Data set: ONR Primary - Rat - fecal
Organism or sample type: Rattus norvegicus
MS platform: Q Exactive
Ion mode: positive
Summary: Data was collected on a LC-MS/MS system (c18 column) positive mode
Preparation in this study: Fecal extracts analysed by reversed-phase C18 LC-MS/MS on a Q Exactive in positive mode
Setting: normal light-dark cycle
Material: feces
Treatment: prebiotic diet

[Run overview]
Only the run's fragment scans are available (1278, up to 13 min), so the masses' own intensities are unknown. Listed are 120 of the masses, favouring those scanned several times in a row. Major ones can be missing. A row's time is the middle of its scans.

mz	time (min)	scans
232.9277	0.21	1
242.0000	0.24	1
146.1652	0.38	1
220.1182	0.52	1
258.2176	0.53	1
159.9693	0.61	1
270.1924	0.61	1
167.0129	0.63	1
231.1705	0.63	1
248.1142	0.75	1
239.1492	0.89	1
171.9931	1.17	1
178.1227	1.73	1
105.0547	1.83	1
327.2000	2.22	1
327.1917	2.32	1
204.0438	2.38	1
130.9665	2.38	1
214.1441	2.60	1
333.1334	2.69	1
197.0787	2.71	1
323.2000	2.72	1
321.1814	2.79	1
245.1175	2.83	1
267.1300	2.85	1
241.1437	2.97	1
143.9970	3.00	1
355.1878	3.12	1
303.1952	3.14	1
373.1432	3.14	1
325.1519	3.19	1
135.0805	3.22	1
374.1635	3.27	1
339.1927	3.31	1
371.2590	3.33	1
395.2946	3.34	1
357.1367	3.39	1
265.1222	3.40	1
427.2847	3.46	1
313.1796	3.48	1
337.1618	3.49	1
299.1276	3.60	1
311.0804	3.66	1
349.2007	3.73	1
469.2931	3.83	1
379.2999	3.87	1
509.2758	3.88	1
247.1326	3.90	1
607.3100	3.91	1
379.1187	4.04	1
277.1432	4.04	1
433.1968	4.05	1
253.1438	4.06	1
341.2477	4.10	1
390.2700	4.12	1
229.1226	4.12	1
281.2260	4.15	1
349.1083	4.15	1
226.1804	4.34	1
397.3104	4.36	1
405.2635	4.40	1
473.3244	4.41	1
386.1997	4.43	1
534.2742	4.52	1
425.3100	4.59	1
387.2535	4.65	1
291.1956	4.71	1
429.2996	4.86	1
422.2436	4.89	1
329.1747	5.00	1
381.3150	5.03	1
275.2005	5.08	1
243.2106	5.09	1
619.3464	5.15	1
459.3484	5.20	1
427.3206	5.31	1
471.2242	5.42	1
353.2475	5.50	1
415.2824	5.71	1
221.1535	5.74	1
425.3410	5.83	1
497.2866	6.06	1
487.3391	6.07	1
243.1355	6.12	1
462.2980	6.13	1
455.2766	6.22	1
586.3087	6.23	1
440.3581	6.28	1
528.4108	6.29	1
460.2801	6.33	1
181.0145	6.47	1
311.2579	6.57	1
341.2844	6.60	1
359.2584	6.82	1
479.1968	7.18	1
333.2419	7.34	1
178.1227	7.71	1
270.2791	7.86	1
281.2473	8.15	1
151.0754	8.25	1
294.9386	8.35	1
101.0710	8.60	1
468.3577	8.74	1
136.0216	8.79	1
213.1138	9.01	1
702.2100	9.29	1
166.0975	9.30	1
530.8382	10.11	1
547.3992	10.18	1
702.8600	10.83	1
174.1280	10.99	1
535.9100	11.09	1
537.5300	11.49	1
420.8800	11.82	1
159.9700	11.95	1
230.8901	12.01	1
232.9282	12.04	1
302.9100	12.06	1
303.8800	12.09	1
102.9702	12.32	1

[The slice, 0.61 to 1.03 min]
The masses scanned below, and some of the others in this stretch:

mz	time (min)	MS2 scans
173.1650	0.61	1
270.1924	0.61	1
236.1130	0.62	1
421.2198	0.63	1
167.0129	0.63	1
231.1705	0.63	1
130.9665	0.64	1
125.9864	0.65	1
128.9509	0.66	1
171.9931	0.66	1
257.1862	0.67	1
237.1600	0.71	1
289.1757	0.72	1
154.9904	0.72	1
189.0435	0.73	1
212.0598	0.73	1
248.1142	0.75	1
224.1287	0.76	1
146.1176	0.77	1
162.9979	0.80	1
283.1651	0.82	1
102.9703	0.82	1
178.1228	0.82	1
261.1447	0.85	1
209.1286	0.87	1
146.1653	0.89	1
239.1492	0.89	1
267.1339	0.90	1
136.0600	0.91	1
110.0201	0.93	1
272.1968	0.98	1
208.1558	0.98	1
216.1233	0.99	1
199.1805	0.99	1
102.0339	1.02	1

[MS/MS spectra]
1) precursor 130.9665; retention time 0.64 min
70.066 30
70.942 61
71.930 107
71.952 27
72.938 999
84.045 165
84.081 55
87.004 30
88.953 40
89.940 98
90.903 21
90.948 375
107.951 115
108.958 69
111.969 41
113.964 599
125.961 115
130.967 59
Reads as inorganic or metal-containing ion. (p = 0.80)

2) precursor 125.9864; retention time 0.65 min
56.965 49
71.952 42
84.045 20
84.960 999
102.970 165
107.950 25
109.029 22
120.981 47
Reads as calcium adduct ion (CaC3H4NO2+). (p = 0.65)

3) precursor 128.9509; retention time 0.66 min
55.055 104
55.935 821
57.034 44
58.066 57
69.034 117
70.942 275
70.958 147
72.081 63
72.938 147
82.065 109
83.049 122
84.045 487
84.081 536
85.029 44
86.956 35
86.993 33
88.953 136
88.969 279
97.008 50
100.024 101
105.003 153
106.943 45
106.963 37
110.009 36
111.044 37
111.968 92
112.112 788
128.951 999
Reads as iron adduct ion (FeC2H3NO2+). This scan alone may not settle the call. (p = 0.95)

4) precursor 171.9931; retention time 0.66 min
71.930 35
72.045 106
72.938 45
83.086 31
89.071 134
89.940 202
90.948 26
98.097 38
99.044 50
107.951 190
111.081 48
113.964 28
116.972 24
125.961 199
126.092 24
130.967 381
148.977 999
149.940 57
Reads as inorganic or metal-containing ion. (p = 0.80)

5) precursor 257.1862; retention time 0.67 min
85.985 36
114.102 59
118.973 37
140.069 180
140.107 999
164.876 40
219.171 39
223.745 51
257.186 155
Ion formula probably C13H25N2O3+. This ion alone may not settle the call. (p = 0.54)

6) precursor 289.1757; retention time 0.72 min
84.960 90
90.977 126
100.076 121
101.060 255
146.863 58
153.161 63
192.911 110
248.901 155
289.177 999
Ion formula probably C13H25N2O5+. This scan alone may not settle the call.

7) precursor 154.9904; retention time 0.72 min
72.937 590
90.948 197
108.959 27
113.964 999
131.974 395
Reads as inorganic or metal-containing ion. (p = 0.80)

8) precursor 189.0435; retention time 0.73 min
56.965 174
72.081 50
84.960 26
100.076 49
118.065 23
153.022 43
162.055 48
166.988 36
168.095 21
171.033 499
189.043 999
Precursor loses H2O to 171.033. Fragments with one fitting formula: 100.076 C5H10NO+, 72.081 C4H10N+.

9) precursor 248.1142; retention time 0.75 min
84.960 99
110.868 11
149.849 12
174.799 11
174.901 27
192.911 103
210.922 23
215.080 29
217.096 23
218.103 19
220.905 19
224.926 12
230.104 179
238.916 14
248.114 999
Precursor loses H2O to 230.104, CH2O to 218.103.

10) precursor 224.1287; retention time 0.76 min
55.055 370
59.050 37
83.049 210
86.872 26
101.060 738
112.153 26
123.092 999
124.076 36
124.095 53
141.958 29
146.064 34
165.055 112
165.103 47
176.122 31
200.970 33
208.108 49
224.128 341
Precursor loses C3H9N to 165.055. Ion formula probably C12H18NO3+. This scan alone may not settle the call. (p = 0.86)

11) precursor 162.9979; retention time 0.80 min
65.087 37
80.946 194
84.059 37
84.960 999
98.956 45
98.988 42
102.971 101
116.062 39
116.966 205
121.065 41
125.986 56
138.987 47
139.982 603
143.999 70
Reads as inorganic or metal-containing ion. This scan alone may not settle the call. (p = 0.78)

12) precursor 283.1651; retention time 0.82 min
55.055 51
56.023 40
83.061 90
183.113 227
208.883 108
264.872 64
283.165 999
Ion formula probably C14H23N2O4+. This ion alone may not settle the call. (p = 0.53)

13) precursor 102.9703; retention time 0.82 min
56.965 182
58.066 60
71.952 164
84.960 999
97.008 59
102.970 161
Reads as inorganic or metal-containing ion. (p = 0.80)

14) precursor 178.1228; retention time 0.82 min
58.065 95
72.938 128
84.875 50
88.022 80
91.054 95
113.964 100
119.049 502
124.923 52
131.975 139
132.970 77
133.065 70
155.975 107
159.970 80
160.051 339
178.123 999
Precursor loses C2H7N to 133.065, C3H9N to 119.049. Ion formula C11H16NO+; adduct and structure open.

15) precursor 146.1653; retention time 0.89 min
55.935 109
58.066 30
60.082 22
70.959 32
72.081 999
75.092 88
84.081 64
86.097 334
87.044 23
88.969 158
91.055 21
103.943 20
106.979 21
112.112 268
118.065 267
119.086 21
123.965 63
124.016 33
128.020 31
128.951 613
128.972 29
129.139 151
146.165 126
Precursor loses NH3 to 129.139. Likely spermidine, NCCCCNCCCN (C7H19N3, [M+H]+). (p = 0.88). Likely class: Organonitrogen compounds.
Possible structures for C7H19N3 [M+H]+ (probability):
- spermidine, NCCCCNCCCN (88%)
- none of these (12%)

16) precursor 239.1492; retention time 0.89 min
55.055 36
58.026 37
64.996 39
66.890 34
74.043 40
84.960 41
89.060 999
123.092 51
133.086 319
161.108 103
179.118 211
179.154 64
Assigned product ions: 133.086 C6H13O3+, 89.060 C4H9O2+. Likely pentaethylene glycol, OCCOCCOCCOCCOCCO (C10H22O6, [M+H]+). (p = 0.71).
Possible structures for C10H22O6 [M+H]+ (probability):
- pentaethylene glycol, OCCOCCOCCOCCOCCO (71%)
- none of these (29%)

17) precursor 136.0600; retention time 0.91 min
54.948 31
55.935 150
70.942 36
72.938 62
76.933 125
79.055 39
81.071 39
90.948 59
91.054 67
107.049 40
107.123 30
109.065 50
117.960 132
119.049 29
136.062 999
Ion formula probably C4H10NO4+. May be an in-source fragment.

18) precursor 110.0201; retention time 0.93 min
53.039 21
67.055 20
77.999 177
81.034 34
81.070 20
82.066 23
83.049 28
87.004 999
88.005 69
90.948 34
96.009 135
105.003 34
Reads as inorganic or metal-containing ion. This scan alone may not settle the call. (p = 0.90)

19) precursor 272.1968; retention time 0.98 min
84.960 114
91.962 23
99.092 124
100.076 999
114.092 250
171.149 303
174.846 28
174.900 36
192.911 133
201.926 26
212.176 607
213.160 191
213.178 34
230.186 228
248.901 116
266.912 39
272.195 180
Precursor loses C2H2O to 230.186, C2H4O2 to 212.176. [M+H]+ of C13H25N3O3; best candidate, uncertain: N-[4-[3-acetamidopropyl(acetyl)amino]butyl]acetamide, CC(=O)NCCCCN(CCCNC(C)=O)C(C)=O. (p = 0.56).
Possible structures for C13H25N3O3 [M+H]+ (probability):
- N-[4-[3-acetamidopropyl(acetyl)amino]butyl]acetamide, CC(=O)NCCCCN(CCCNC(C)=O)C(C)=O (56%)
- none of these (44%)

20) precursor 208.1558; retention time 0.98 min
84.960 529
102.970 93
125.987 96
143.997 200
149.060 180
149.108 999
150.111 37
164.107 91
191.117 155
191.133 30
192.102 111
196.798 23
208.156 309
Ion formula probably C10H18N5+.

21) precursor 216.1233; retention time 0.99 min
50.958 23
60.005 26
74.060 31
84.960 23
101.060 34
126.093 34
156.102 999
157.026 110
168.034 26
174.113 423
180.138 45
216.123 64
Precursor loses C2H2O to 174.113, C2H4O2 to 156.102. C10H18NO4+; most likely C10H17NO4 as [M+H]+. No structure assigned. (p = 0.85)

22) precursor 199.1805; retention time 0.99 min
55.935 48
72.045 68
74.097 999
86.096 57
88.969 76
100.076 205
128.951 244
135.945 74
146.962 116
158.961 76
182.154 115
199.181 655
Precursor loses NH3 to 182.154. C11H23N2O+; most likely C11H22N2O as [M+H]+. No structure assigned. (p = 0.89).
Possible structures for C11H22N2O [M+H]+ (probability):
- 3-cyclohexyl-1,1-diethylurea, CCN(CC)C(=O)NC1CCCCC1 (20%)
- none of these (80%)

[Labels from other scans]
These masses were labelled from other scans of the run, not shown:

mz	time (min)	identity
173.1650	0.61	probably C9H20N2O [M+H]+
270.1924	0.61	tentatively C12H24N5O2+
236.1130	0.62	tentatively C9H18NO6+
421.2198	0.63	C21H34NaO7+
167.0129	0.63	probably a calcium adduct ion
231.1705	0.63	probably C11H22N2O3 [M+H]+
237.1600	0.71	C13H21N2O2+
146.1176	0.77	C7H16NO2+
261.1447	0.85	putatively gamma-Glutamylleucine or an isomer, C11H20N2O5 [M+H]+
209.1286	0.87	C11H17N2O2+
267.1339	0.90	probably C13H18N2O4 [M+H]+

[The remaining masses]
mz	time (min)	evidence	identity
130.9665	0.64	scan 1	probably an inorganic or metal-containing ion
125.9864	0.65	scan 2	probably a calcium adduct ion
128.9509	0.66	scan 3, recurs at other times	probably an iron adduct ion (perhaps background, or a peak's tail)
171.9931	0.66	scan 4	probably an inorganic or metal-containing ion
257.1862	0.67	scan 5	tentatively C13H25N2O3+
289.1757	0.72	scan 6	tentatively C13H25N2O5+
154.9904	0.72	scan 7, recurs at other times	probably an inorganic or metal-containing ion (perhaps background, or a peak's tail)
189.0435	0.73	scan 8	unassigned
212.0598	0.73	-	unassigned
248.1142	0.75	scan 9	unassigned
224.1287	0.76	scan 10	tentatively C12H18NO3+
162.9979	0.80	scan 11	probably an inorganic or metal-containing ion
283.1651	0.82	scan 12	tentatively C14H23N2O4+
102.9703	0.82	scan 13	probably an inorganic or metal-containing ion
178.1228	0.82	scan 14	probably C11H16NO+
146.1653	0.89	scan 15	likely spermidine, C7H19N3 [M+H]+
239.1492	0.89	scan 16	likely pentaethylene glycol, C10H22O6 [M+H]+, usually a lab contaminant
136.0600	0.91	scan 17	tentatively C4H10NO4+
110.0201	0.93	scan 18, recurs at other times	probably an inorganic or metal-containing ion (perhaps background, or a peak's tail)
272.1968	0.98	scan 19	tentatively N-[4-[3-acetamidopropyl(acetyl)amino]butyl]acetamide, C13H25N3O3 [M+H]+
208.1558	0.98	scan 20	tentatively C10H18N5+
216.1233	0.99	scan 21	probably C10H17NO4 [M+H]+
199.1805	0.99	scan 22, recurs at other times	probably C11H22N2O [M+H]+ (perhaps background, or a peak's tail)
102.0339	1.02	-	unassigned